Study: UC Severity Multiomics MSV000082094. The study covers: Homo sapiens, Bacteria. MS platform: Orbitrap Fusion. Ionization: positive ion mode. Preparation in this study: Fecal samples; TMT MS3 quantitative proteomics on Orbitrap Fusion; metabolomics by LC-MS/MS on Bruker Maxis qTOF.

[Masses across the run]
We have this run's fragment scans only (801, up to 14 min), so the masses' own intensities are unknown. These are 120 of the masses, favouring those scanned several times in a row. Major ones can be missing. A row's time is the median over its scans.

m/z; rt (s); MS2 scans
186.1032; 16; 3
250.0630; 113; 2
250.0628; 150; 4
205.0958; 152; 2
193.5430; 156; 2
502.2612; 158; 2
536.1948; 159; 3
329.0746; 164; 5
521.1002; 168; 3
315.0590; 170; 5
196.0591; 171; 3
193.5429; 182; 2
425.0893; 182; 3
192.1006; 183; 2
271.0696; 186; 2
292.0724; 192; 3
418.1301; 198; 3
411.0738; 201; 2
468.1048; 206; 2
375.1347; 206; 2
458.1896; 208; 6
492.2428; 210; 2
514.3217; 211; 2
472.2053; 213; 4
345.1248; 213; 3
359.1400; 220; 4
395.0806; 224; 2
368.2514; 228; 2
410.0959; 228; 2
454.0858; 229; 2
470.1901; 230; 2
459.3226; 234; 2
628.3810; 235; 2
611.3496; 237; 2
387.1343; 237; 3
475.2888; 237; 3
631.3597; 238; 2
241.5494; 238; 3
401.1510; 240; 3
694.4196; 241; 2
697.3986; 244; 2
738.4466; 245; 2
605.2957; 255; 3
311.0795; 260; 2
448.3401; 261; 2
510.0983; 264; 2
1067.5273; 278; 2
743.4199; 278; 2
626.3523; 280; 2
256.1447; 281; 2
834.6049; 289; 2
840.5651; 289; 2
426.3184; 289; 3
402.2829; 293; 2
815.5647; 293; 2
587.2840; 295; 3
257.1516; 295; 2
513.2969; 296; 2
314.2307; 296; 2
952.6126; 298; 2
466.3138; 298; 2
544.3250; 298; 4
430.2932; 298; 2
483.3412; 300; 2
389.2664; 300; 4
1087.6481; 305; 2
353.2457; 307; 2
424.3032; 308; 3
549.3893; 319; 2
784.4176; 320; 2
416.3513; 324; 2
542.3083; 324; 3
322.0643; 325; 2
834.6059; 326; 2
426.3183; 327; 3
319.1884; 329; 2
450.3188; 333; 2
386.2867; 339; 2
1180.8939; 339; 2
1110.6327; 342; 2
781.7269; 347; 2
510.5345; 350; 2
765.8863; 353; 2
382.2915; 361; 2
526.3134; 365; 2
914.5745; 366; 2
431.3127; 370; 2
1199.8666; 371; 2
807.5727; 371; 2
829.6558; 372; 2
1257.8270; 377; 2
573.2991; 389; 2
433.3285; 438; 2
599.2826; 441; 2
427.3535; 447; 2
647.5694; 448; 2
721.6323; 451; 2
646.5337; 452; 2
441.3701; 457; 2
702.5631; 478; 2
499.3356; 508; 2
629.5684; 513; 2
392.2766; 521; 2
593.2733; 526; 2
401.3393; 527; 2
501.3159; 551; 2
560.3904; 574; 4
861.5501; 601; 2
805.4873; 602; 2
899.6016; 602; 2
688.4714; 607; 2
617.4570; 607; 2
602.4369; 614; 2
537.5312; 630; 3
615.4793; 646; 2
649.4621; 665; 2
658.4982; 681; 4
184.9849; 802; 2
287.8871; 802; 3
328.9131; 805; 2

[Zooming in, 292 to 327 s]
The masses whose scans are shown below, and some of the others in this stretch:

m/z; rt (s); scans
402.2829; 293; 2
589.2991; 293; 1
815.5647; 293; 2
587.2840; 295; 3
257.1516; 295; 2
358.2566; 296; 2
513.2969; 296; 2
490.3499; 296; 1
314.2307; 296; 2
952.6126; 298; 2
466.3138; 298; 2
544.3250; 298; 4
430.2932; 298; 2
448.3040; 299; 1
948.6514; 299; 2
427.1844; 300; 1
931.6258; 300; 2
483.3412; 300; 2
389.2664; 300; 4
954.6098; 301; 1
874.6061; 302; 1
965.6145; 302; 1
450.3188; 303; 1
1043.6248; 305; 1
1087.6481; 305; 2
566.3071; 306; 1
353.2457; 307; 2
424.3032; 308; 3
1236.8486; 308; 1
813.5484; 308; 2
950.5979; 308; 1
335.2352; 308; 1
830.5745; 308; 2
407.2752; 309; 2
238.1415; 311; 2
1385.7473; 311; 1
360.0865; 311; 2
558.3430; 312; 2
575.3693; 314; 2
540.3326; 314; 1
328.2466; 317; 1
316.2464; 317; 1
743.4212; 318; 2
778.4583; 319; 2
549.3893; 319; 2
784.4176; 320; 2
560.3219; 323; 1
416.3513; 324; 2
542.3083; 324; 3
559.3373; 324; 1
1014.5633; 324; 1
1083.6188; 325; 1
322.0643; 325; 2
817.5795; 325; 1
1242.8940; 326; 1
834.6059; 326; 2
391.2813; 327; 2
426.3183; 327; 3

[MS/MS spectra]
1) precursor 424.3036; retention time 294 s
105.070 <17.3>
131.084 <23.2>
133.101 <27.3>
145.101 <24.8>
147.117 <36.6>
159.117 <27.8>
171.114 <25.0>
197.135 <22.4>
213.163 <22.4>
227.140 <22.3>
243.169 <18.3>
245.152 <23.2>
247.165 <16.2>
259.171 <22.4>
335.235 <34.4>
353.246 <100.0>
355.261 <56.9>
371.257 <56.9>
Tentatively 3-Dehydrocholic acid, CC(CCC(=O)O)C1CCC2C3C(O)CC4CC(=O)CCC4(C)C3CC(O)C12C (C24H38O5, [M+NH4]+). Estimated probability 0.56. Class: Steroids and steroid derivatives.
Peak assignments:
- 105.070 C8H9+
- 131.084 C10H11+
- 133.101 C10H13+
- 145.101 C11H13+
- 147.117 C11H15+
- 159.117 C12H15+
- 213.163 C16H21+
- 335.235 C24H31O+
- 353.246 C24H33O2+
- 371.257 C24H35O3+ loss of 2 H2O + NH3
Candidates for C24H38O5 [M+NH4]+, with the chance of each:
- 3-Dehydrocholic acid, CC(CCC(=O)O)C1CCC2C3C(O)CC4CC(=O)CCC4(C)C3CC(O)C12C, p=56%
- CC(CCC(=O)O)C1CCC2C3CCC4CC(O)CC(=O)C4(C)C3CC(O)C12C, p=7%
- other, p=37%

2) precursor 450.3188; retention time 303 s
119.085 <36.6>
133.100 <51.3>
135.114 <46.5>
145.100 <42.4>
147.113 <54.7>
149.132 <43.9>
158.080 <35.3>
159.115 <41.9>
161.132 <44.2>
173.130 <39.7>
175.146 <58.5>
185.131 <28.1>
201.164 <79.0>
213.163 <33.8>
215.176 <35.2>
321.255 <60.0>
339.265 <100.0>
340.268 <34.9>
[M+H]+ of C26H43NO5. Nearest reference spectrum glycodeoxycholic acid, CC(CCC(=O)NCC(=O)O)C1CCC2C3CCC4CC(O)CCC4(C)C3CC(O)C12C; the fit is partial, so an isomer is as likely. Belongs to Lipids and lipid-like molecules / Steroids and steroid derivatives.
Peak assignments:
- 119.085 C9H11+
- 133.100 C10H13+
- 145.100 C11H13+
- 149.132 C11H17+
- 158.080 C7H12NO3+
- 159.115 C12H15+
- 161.132 C12H17+
- 173.130 C13H17+
- 175.146 C13H19+
- 185.131 C14H17+
- 201.164 C15H21+
- 213.163 C16H21+
- 321.255 C24H33+
- 339.265 C24H35O+

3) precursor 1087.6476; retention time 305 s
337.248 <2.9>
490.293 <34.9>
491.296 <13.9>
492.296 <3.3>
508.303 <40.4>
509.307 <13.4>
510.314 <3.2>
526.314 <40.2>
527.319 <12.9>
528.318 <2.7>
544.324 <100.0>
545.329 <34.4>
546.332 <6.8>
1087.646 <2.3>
Composition C62H91N2O14+; not identified further. Some main peaks are unassigned, so the spectrum may be mixed.

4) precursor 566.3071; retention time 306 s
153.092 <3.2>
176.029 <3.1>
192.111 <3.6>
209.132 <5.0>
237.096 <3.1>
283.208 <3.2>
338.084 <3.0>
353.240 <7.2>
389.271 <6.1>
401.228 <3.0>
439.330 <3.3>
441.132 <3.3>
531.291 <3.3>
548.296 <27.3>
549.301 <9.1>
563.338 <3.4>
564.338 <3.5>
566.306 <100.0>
C31H45NNaO7+; most likely C31H45NO7 as [M+Na]+. No structure assigned. Estimated probability 0.90. Class: Steroids and steroid derivatives. Another ion of the same compound would help confirm this.
Peak assignments:
- 209.132 C16H17+
- 237.096 C9H17O7+
- 548.296 C31H43NNaO6+ loss of H2O
- 566.306 C31H45NNaO7+ (precursor)

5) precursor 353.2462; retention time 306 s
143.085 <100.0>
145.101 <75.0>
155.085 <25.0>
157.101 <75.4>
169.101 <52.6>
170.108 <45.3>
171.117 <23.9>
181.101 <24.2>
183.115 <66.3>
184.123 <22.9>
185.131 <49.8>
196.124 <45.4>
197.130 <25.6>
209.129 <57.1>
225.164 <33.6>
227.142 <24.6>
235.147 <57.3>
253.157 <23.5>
Composition C24H33O2+; not identified further. Estimated probability 1.00. Class: Steroids and steroid derivatives.
Peak assignments:
- 143.085 C11H11+
- 145.101 C11H13+
- 155.085 C12H11+
- 157.101 C12H13+
- 169.101 C13H13+
- 171.117 C13H15+
- 181.101 C14H13+
- 183.115 C14H15+
- 185.131 C14H17+
- 225.164 C17H21+
- 227.142 C16H19O+
- 235.147 C18H19+
- 253.157 C18H21O+

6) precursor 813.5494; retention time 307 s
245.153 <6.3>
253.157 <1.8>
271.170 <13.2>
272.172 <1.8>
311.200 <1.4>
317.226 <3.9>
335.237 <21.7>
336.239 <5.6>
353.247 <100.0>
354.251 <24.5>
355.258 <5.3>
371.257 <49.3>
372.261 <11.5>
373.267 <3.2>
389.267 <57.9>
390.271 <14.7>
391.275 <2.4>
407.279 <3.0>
This mass peaks at the same time as that of scan 1, and together they fit one molecule, C24H38O5, as [M+NH4]+ there and [2M+H]+ here. So this ion is probably C48H77O10+.
Peak assignments:
- 245.153 C16H21O2+
- 271.170 C18H23O2+
- 335.237 C24H31O+
- 353.247 C24H33O2+
- 371.257 C24H35O3+
- 389.267 C24H37O4+

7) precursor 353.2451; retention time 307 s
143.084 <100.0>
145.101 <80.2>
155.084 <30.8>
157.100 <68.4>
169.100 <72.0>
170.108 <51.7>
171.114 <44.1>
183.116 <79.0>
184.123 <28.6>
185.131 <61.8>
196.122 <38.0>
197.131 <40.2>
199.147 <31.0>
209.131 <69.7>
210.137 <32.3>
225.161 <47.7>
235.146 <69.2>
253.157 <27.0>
Composition C24H33O2+; not identified further. Estimated probability 1.00. Class: Steroids and steroid derivatives.
Peak assignments:
- 143.084 C11H11+
- 145.101 C11H13+
- 155.084 C12H11+
- 157.100 C12H13+
- 169.100 C13H13+
- 183.116 C14H15+
- 185.131 C14H17+
- 197.131 C15H17+
- 199.147 C15H19+
- 209.131 C16H17+
- 225.161 C17H21+
- 235.146 C18H19+
- 253.157 C18H21O+

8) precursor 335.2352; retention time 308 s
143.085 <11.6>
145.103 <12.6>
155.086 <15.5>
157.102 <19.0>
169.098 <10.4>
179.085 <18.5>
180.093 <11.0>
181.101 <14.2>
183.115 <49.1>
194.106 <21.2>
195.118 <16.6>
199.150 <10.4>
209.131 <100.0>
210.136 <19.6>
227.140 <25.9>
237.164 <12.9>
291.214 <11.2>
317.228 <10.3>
Composition C24H31O+; not identified further. Estimated probability 0.90.
Peak assignments:
- 143.085 C11H11+
- 155.086 C12H11+
- 157.102 C12H13+
- 179.085 C14H11+
- 181.101 C14H13+
- 183.115 C14H15+
- 209.131 C16H17+
- 237.164 C18H21+ loss of C6H10O

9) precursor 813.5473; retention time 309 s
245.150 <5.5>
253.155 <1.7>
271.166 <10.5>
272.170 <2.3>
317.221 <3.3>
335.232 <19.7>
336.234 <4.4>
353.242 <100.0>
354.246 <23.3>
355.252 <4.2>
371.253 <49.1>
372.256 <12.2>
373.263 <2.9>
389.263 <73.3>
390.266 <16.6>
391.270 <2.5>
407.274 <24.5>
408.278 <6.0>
This mass peaks at the same time as that of scan 1, and the two masses fit one molecule, C24H38O5, as [M+NH4]+ there and [2M+H]+ here. So this ion is probably C48H77O10+.

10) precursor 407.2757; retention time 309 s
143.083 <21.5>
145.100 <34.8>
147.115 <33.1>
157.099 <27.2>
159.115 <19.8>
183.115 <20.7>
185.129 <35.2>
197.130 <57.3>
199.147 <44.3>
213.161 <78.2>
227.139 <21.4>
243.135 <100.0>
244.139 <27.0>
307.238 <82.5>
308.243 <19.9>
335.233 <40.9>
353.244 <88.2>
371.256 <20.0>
This mass peaks at the same time as that of scan 1, and together they fit one molecule, C24H38O5, as [M+NH4]+ there and [M+H]+ here. From this scan alone: 3-alpha-7-beta-12-keto, C24H38O5, [M+H]+, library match (level 2). SMILES CC(CCC(=O)O)C1CCC2C3C(O)CC4CC(O)CCC4(C)C3CC(=O)C12C No standard was run, so an isomer is possible. Belongs to Lipids and lipid-like molecules / Steroids and steroid derivatives.
Peak assignments:
- 145.100 C11H13+
- 147.115 C11H15+
- 157.099 C12H13+
- 159.115 C12H15+
- 183.115 C14H15+
- 197.130 C15H17+
- 199.147 C15H19+
- 213.161 C16H21+
- 335.233 C24H31O+
- 353.244 C24H33O2+ loss of 3 H2O
- 371.256 C24H35O3+ loss of 2 H2O

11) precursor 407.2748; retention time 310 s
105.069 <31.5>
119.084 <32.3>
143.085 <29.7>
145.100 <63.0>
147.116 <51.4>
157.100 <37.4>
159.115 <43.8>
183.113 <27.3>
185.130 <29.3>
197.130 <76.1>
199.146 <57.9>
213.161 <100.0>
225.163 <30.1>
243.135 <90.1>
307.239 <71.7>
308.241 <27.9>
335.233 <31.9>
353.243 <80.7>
This mass peaks at the same time as that of scan 1, and the two masses fit one molecule, C24H38O5, as [M+NH4]+ there and [M+H]+ here. Going by this scan only: 3-alpha-7-beta-12-keto, CC(CCC(=O)O)C1CCC2C3C(O)CC4CC(O)CCC4(C)C3CC(=O)C12C or a close isomer (C24H38O5, [M+H]+). Estimated probability 0.92. Class: Steroids and steroid derivatives.
Peak assignments:
- 105.069 C8H9+
- 119.084 C9H11+
- 143.085 C11H11+
- 145.100 C11H13+
- 147.116 C11H15+
- 157.100 C12H13+
- 159.115 C12H15+
- 185.130 C14H17+
- 197.130 C15H17+
- 199.146 C15H19+
- 213.161 C16H21+
- 307.239 C23H31+
- 335.233 C24H31O+
- 353.243 C24H33O2+ loss of 3 H2O
Candidates for C24H38O5 [M+H]+, with the chance of each:
- 3-alpha-7-beta-12-keto, CC(CCC(=O)O)C1CCC2C3C(O)CC4CC(O)CCC4(C)C3CC(=O)C12C, p=43%
- CC(CCC(=O)O)C1CC(=O)C2C3CCC4CC(O)CCC4(C)C3CC(O)C12C, p=5%
- other, p=52%

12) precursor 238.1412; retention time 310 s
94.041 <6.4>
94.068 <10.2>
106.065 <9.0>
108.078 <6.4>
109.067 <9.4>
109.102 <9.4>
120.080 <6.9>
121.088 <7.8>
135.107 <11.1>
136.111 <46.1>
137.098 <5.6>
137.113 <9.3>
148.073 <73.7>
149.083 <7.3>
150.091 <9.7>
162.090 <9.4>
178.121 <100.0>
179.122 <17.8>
C13H20NO3+; most likely C13H19NO3 as [M+H]+. No structure assigned. This scan alone may not settle the call. Estimated probability 0.88.
Peak assignments:
- 106.065 C7H8N+
- 109.102 C8H13+
- 120.080 C8H10N+
- 136.111 C9H14N+
- 150.091 C9H12NO+ loss of C4H8O2
- 162.090 C10H12NO+ loss of C3H8O2
- 178.121 C11H16NO+ loss of C2H4O2

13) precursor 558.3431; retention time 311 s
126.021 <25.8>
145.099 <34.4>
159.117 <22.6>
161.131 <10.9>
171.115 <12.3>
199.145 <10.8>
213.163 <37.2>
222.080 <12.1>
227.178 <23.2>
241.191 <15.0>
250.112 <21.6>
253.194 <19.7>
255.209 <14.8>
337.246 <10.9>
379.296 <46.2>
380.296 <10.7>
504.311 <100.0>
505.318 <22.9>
C29H52NO7S+; most likely C29H51NO7S as [M+H]+. No structure assigned. Estimated probability 0.91. Class: Steroids and steroid derivatives.
Peak assignments:
- 126.021 C2H8NO3S+
- 145.099 C11H13+
- 159.117 C12H15+
- 161.131 C12H17+
- 171.115 C13H15+
- 213.163 C16H21+
- 222.080 C8H16NO4S+
- 227.178 C17H23+
- 253.194 C19H25+
- 255.209 C19H27+
- 379.296 C27H39O+
- 504.311 C29H46NO4S+ loss of 3 H2O
- 505.318 C26H49O7S+ loss of C3H3N
Candidates for C29H51NO7S [M+H]+, with the chance of each:
- CC(CCCC(C)C1CCC2C3C(O)CC4CC(O)CCC4(C)C3CC(O)C12C)C(=O)NCCS(=O)(=O)O, p=45%
- CC(CCCC(C)C1CCC2C3C(O)CC4CC(O)CC(O)C4(C)C3CCC12C)C(=O)NCCS(=O)(=O)O, p=3%
- other, p=52%

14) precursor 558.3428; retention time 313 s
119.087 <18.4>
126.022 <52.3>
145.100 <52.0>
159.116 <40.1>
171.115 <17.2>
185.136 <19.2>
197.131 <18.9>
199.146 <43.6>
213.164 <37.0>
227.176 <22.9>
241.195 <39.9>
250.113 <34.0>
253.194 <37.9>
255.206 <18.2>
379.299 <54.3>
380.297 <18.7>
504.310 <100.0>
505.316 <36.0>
C29H52NO7S+; most likely C29H51NO7S as [M+H]+. No structure assigned. Estimated probability 0.90. Class: Steroids and steroid derivatives.
Peak assignments:
- 126.022 C2H8NO3S+
- 145.100 C11H13+
- 159.116 C12H15+
- 171.115 C13H15+
- 185.136 C11H21S+
- 197.131 C15H17+
- 199.146 C15H19+
- 213.164 C16H21+
- 241.195 C18H25+
- 253.194 C19H25+
- 504.310 C29H46NO4S+ loss of 3 H2O

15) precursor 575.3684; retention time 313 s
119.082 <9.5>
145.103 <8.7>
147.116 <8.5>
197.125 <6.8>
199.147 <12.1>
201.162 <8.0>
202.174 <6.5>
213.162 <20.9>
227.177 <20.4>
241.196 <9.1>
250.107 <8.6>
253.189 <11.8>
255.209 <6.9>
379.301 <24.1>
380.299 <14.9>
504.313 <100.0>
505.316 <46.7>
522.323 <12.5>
Elutes with scan 13, and the two masses fit one molecule, C29H51NO7S, as [M+H]+ there and [M+NH4]+ here. So this ion is probably C29H55N2O7S+.
Peak assignments:
- 119.082 C4H11N2O2+
- 145.103 C8H17S+
- 147.116 C11H15+
- 199.147 C15H19+
- 201.162 C15H21+
- 213.162 C16H21+
- 227.177 C17H23+
- 250.107 C13H16NO4+
- 253.189 C14H25N2O2+
- 255.209 C19H27+
- 504.313 C29H46NO4S+
- 522.323 C29H48NO5S+ loss of 2 H2O + NH3
Candidates for C29H51NO7S [M+NH4]+, with the chance of each:
- CC(CCCC(C)C1CCC2C3C(O)CC4CC(O)CCC4(C)C3CC(O)C12C)C(=O)NCCS(=O)(=O)O, p=40%
- CC(CCCC(C)C1CCC2C3C(O)CC4CC(O)CC(O)C4(C)C3CCC12C)C(=O)NCCS(=O)(=O)O, p=4%
- other, p=56%

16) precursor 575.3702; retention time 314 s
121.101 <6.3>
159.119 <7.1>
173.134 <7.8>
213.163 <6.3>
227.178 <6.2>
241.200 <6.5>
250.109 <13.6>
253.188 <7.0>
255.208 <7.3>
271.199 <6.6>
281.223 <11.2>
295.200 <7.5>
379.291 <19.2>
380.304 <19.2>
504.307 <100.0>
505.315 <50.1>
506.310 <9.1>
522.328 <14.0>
Appears at about the same time as scan 13, and the two masses fit one molecule, C29H51NO7S, as [M+H]+ there and [M+NH4]+ here. The ion is then C29H55N2O7S+.
Peak assignments:
- 121.101 C9H13+
- 159.119 C9H19S+
- 173.134 C10H21S+
- 213.163 C16H21+
- 227.178 C17H23+
- 250.109 C10H20NO4S+
- 253.188 C14H25N2O2+
- 271.199 C14H27N2O3+
- 295.200 C16H27N2O3+
- 505.315 C26H49O7S+ loss of C3H6N2
Candidates for C29H51NO7S [M+NH4]+, with the chance of each:
- CC(CCCC(C)C1CCC2C3C(O)CC4CC(O)CCC4(C)C3CC(O)C12C)C(=O)NCCS(=O)(=O)O, p=47%
- other, p=53%

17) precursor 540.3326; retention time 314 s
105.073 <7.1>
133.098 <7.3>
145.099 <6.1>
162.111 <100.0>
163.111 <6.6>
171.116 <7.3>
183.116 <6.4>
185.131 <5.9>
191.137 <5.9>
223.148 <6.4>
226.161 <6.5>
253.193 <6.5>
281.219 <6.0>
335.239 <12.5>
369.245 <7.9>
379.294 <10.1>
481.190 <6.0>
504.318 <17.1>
Ion formula probably C29H50NO6S+. Another ion of the same compound would help confirm this. Estimated probability 0.55.
Peak assignments:
- 105.073 C5H13S+
- 162.111 C7H16NO3+
- 163.111 C11H15O+
- 171.116 C13H15+
- 183.116 C14H15+
- 185.131 C14H17+
- 223.148 C17H19+
- 226.161 C13H24NS+
- 253.193 C19H25+
- 369.245 C21H37O3S+

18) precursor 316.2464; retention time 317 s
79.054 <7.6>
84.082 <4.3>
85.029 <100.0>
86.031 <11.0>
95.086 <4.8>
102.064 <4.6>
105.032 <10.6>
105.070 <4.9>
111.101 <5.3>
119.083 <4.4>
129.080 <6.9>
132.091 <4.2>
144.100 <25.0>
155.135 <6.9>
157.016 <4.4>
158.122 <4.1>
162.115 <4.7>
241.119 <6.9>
Composition C17H34NO4+; not identified further. Estimated probability 1.00. Class: Fatty Acyls.
Peak assignments:
- 79.054 C6H7+
- 85.029 C4H5O2+
- 95.086 C7H11+
- 105.032 C7H5O+
- 105.070 C8H9+
- 144.100 C7H14NO2+

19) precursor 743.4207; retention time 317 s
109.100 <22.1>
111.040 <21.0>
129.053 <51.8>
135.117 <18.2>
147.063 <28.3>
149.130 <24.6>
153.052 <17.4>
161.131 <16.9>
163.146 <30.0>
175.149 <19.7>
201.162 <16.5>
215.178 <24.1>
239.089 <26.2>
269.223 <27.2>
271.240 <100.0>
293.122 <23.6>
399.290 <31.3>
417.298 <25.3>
C38H63O14+; most likely C38H62O14 as [M+H]+. No structure assigned. Estimated probability 0.76. Class: Prenol lipids.
Peak assignments:
- 109.100 C8H13+
- 129.053 C6H9O3+
- 135.117 C10H15+
- 147.063 C6H11O4+
- 161.131 C12H17+
- 175.149 C13H19+
- 201.162 C15H21+
- 215.178 C16H23+
- 239.089 C12H15O5+
- 269.223 C20H29+
- 271.240 C20H31+
- 293.122 C12H21O8+
- 399.290 C26H39O3+
- 417.298 C26H41O4+

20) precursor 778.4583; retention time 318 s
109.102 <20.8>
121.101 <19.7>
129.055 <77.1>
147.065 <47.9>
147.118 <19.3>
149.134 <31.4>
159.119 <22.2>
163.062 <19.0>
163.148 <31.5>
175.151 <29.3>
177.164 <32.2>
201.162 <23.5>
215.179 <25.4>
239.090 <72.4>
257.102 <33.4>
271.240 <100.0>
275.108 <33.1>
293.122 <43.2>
C38H68NO15+; most likely C38H64O15 as [M+NH4]+. No structure assigned. Estimated probability 0.97. Class: Prenol lipids.
Peak assignments:
- 121.101 C9H13+
- 129.055 C6H9O3+
- 147.065 C6H11O4+
- 163.148 C12H19+
- 177.164 C13H21+
- 201.162 C15H21+
- 215.179 C16H23+
- 239.090 C12H15O5+
- 257.102 C12H17O6+
- 271.240 C20H31+
- 293.122 C12H21O8+

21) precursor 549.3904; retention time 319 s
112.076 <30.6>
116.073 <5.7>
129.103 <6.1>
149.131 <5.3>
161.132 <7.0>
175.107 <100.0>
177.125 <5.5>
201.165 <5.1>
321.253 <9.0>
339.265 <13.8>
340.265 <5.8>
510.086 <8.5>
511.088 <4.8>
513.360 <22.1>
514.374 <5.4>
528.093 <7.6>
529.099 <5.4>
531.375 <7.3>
C31H53N2O6+; most likely C31H52N2O6 as [M+H]+. No structure assigned. Estimated probability 0.91. Class: Steroids and steroid derivatives.
Peak assignments:
- 112.076 C6H10NO+
- 129.103 C6H13N2O+
- 149.131 C11H17+
- 161.132 C12H17+
- 175.107 C7H15N2O3+
- 321.253 C19H33N2O2+
- 340.265 C23H34NO+
- 531.375 C31H51N2O5+ loss of H2O
Candidates for C31H52N2O6 [M+H]+, with the chance of each:
- CC(=O)NC(CCCNC(=O)CCC(C)C1CCC2C3CCC4CC(O)CCC4(C)C3CC(O)C12C)C(=O)O, p=17%
- CC(=O)NC(CCCNC(=O)CCC(C)C1CCC2C3C(O)CC4CC(O)CCC4(C)C3CCC12C)C(=O)O, p=14%
- CC(=O)NCCCC(NC(=O)CCC(C)C1CCC2C3CCC4CC(O)CCC4(C)C3CC(O)C12C)C(=O)O (in silico), p=11%
- CC(=O)NC(CCCNC(=O)CCC(C)C1CCC2C3CC(O)C4CC(O)CCC4(C)C3CCC12C)C(=O)O, p=9%
- other, p=49%

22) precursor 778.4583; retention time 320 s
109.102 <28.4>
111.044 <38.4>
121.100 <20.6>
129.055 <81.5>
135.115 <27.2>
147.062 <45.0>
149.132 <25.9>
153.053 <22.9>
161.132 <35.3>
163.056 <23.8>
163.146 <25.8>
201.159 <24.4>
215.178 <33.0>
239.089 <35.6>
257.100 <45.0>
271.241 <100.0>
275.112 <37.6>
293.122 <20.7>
C38H68NO15+; most likely C38H64O15 as [M+NH4]+. No structure assigned. Estimated probability 0.97. Class: Prenol lipids.
Peak assignments:
- 111.044 C6H7O2+
- 121.100 C9H13+
- 129.055 C6H9O3+
- 135.115 C10H15+
- 149.132 C11H17+
- 153.053 C8H9O3+
- 161.132 C12H17+
- 163.146 C12H19+
- 215.178 C16H23+
- 239.089 C12H15O5+
- 257.100 C12H17O6+
- 271.241 C20H31+
- 275.112 C12H19O7+
- 293.122 C12H21O8+

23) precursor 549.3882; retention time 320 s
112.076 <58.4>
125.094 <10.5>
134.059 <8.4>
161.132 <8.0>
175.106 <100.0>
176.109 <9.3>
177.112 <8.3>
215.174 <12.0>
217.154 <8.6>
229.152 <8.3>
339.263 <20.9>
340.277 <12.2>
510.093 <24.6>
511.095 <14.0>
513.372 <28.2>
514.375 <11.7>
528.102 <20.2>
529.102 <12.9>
C31H53N2O6+; most likely C31H52N2O6 as [M+H]+. No structure assigned. Estimated probability 0.76. Class: Steroids and steroid derivatives.
Peak assignments:
- 112.076 C6H10NO+
- 134.059 C8H8NO+
- 161.132 C12H17+
- 175.106 C7H15N2O3+
- 215.174 C11H23N2O2+
- 217.154 C10H21N2O3+
- 229.152 C11H21N2O3+
- 339.263 C19H35N2O3+
Candidates for C31H52N2O6 [M+H]+, with the chance of each:
- CC(=O)NC(CCCNC(=O)CCC(C)C1CCC2C3CC(O)C4CC(O)CCC4(C)C3CCC12C)C(=O)O, p=40%
- CC(=O)NC(CCCNC(=O)CCC(C)C1CCC2C3C(O)CC4CC(O)CCC4(C)C3CCC12C)C(=O)O, p=23%
- CC(=O)NC(CCCNC(=O)CCC(C)C1CCC2C3CCC4CC(O)CCC4(C)C3CC(O)C12C)C(=O)O, p=4%
- other, p=33%

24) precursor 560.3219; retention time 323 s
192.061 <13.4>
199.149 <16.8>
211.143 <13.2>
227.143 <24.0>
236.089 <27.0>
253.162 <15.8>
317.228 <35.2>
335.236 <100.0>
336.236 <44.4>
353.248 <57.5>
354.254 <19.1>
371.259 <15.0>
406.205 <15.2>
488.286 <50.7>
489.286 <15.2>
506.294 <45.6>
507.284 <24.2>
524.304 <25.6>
Ion formula probably C28H50NO8S+. Estimated probability 0.52. Class: Steroids and steroid derivatives.
Peak assignments:
- 199.149 C15H19+
- 236.089 C12H14NO4+
- 335.236 C21H35OS+
- 353.248 C21H37O2S+
- 371.259 C21H39O3S+
- 489.286 C25H45O7S+ loss of C3H5NO
- 506.294 C28H44NO5S+ loss of 3 H2O
- 524.304 C28H46NO6S+ loss of 2 H2O

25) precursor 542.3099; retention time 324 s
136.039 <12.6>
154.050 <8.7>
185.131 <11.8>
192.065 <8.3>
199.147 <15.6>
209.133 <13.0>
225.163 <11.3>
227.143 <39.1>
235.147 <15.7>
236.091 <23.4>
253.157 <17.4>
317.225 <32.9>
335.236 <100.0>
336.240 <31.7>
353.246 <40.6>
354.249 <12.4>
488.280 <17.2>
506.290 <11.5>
Ion formula probably C31H44NO7+. Another ion of the same compound would help confirm this. Estimated probability 0.90.
Peak assignments:
- 136.039 C7H6NO2+
- 154.050 C7H8NO3+
- 185.131 C14H17+
- 192.065 C10H10NO3+
- 199.147 C15H19+
- 209.133 C16H17+
- 225.163 C17H21+
- 227.143 C16H19O+
- 235.147 C18H19+
- 236.091 C12H14NO4+
- 253.157 C18H21O+
- 317.225 C24H29+
- 335.236 C24H31O+
- 353.246 C24H33O2+
- 488.280 C31H38NO4+ loss of 3 H2O
- 506.290 C31H40NO5+ loss of 2 H2O

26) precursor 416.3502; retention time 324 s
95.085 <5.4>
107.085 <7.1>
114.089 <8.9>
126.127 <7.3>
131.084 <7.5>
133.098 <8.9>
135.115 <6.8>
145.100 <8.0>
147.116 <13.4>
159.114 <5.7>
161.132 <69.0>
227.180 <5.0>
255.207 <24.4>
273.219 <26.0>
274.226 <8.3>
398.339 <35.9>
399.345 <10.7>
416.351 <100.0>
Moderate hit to Tomatidine, CC1CCC2(NC1)OC1CC3C4CCC5CC(O)CCC5(C)C4CCC3(C)C1C2C; C27H45NO2 as [M+H]+. The formula is firmer than the structure. Belongs to Lipids and lipid-like molecules / Steroids and steroid derivatives.
Peak assignments:
- 107.085 C8H11+
- 114.089 C6H12NO+
- 126.127 C8H16N+
- 135.115 C10H15+
- 145.100 C11H13+
- 147.116 C11H15+
- 161.132 C12H17+
- 273.219 C19H29O+
- 398.339 C27H44NO+ loss of H2O
- 416.351 C27H46NO2+ (precursor)

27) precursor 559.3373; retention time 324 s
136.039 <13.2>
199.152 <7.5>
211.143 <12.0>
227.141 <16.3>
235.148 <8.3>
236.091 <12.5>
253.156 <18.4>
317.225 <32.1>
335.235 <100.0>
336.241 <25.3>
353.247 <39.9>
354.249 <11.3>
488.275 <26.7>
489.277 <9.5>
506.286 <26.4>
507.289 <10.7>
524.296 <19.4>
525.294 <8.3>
C31H47N2O7+; most likely C31H43NO7 as [M+NH4]+. No structure assigned. Estimated probability 0.92. Class: Steroids and steroid derivatives.
Peak assignments:
- 136.039 C7H6NO2+
- 211.143 C11H19N2O2+
- 227.141 C16H19O+
- 235.148 C18H19+
- 236.091 C12H14NO4+
- 253.156 C18H21O+
- 317.225 C24H29+
- 335.235 C24H31O+
- 353.247 C24H33O2+
- 488.275 C31H38NO4+
- 506.286 C31H40NO5+ loss of 2 H2O + NH3
- 524.296 C31H42NO6+ loss of H2O + NH3
- 525.294 C30H41N2O6+
Candidates for C31H43NO7 [M+NH4]+, with the chance of each:
- CC(CCC(=O)Nc1ccc(O)c(C(=O)O)c1)C1CCC2C3C(=O)CC4CC(O)CCC4(C)C3CC(O)C12C (in silico), p=20%
- other, p=80%

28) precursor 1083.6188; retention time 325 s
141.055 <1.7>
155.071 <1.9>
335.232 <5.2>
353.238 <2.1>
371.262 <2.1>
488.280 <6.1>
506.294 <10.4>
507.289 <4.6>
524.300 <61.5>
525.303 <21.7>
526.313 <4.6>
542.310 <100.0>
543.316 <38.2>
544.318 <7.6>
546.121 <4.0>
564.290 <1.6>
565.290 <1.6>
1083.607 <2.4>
Appears at about the same time as scan 27, and together they fit one molecule, C31H43NO7, as [M+NH4]+ there and [2M+H]+ here. The ion is then C62H87N2O14+.

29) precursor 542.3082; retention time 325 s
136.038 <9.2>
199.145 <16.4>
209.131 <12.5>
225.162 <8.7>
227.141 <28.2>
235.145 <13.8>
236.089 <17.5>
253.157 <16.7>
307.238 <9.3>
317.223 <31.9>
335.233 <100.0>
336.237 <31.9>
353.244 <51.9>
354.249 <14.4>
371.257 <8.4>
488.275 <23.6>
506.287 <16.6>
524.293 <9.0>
Elutes with scan 27, and the two masses fit one molecule, C31H43NO7, as [M+NH4]+ there and [M+H]+ here. The ion is then C31H44NO7+.
Peak assignments:
- 136.038 C7H6NO2+
- 209.131 C16H17+
- 225.162 C17H21+
- 227.141 C16H19O+
- 235.145 C18H19+
- 236.089 C12H14NO4+
- 253.157 C18H21O+
- 307.238 C23H31+
- 317.223 C24H29+
- 335.233 C24H31O+
- 353.244 C24H33O2+
- 371.257 C24H35O3+
- 488.275 C31H38NO4+ loss of 3 H2O
- 506.287 C31H40NO5+ loss of 2 H2O

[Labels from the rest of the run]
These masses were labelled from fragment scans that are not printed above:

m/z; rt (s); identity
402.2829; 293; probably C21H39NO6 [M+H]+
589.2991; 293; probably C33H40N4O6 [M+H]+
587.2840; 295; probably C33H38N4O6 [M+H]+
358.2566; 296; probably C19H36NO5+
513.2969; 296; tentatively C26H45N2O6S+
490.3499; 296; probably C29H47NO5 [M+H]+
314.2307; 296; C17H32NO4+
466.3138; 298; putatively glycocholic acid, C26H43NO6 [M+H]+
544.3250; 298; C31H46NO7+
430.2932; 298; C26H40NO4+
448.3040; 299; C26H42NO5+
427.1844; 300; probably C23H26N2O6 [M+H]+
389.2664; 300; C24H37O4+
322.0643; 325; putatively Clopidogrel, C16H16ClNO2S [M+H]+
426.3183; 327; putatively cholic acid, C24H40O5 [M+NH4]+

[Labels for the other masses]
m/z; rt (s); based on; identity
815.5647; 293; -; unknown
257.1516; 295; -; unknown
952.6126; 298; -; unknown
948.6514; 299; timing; probably [2M+NH4]+ of the molecule that gives 466.3138 (putatively glycocholic acid)
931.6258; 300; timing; probably [2M+H]+ of the molecule that gives 466.3138 (putatively glycocholic acid)
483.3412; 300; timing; probably [M+NH4]+ of the molecule that gives 466.3138 (putatively glycocholic acid)
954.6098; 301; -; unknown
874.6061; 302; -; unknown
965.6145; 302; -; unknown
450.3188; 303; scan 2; tentatively glycodeoxycholic acid or an isomer, C26H43NO5 [M+H]+
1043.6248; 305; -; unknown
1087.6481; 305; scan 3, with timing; probably [2M+H]+ of the molecule that gives 566.3071 (C31H45NO7)
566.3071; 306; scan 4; probably C31H45NO7 [M+Na]+
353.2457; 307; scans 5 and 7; C24H33O2+
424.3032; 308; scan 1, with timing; tentatively 3-Dehydrocholic acid, C24H38O5 [M+NH4]+, though it may just be [M+NH4]+ of the molecule that gives 407.2752 (putatively 3-alpha-7-beta-12-keto)
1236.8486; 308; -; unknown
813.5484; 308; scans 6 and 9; C48H77O10+
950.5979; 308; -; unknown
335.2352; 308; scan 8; C24H31O+
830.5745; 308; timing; probably [2M+NH4]+ of the molecule that gives 407.2752 (putatively 3-alpha-7-beta-12-keto)
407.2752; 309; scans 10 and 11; putatively 3-alpha-7-beta-12-keto, C24H38O5 [M+H]+
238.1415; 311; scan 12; probably C13H19NO3 [M+H]+
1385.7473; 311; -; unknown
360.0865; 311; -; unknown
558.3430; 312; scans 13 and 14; probably C29H51NO7S [M+H]+
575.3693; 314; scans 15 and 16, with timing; probably [M+NH4]+ of the molecule that gives 558.3430 (C29H51NO7S)
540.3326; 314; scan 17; tentatively C29H50NO6S+
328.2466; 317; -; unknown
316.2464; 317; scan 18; C17H34NO4+
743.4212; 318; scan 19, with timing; probably [M+H-H2O]+ of the molecule that gives 778.4583 (C38H64O15)
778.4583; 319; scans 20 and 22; probably C38H64O15 [M+NH4]+
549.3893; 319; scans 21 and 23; probably C31H52N2O6 [M+H]+
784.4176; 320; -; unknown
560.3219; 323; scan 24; tentatively C28H50NO8S+
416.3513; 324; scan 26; tentatively Tomatidine or an isomer, C27H45NO2 [M+H]+
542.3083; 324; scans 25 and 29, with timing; probably [M+H]+ of the molecule that gives 559.3373 (C31H43NO7)
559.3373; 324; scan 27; probably C31H43NO7 [M+NH4]+
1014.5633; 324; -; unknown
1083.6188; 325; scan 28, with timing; probably [2M+H]+ of the molecule that gives 559.3373 (C31H43NO7)
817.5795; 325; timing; probably [2M+H]+ of the molecule that gives 426.3183 (putatively cholic acid)
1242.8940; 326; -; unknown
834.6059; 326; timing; probably [2M+NH4]+ of the molecule that gives 426.3183 (putatively cholic acid)
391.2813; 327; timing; probably [M+H-H2O]+ of the molecule that gives 426.3183 (putatively cholic acid)

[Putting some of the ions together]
- At 298 s, 4 masses probably come from one molecule, putatively glycocholic acid (C26H43NO6): 466.3138 [M+H]+, 483.3412 [M+NH4]+, 931.6258 [2M+H]+ and 948.6514 [2M+NH4]+.
- At 306 s, 2 masses probably come from one molecule, C31H45NO7: 566.3071 [M+Na]+ and 1087.6481 [2M+H]+.
- At 309 s, 2 masses probably come from one molecule, putatively 3-alpha-7-beta-12-keto (C24H38O5): 407.2752 [M+H]+ and 830.5745 [2M+NH4]+.
- At 312 s, 2 masses probably come from one molecule, C29H51NO7S: 558.3430 [M+H]+ and 575.3693 [M+NH4]+.
- At 319 s, 2 masses probably come from one molecule, C38H64O15: 778.4583 [M+NH4]+ and 743.4212 [M+H-H2O]+.
- At 324 s, 3 masses probably come from one molecule, C31H43NO7: 559.3373 [M+NH4]+, 542.3083 [M+H]+ and 1083.6188 [2M+H]+.
- At 327 s, 4 masses probably come from one molecule, putatively cholic acid (C24H40O5): 426.3183 [M+NH4]+, 391.2813 [M+H-H2O]+, 817.5795 [2M+H]+ and 834.6059 [2M+NH4]+.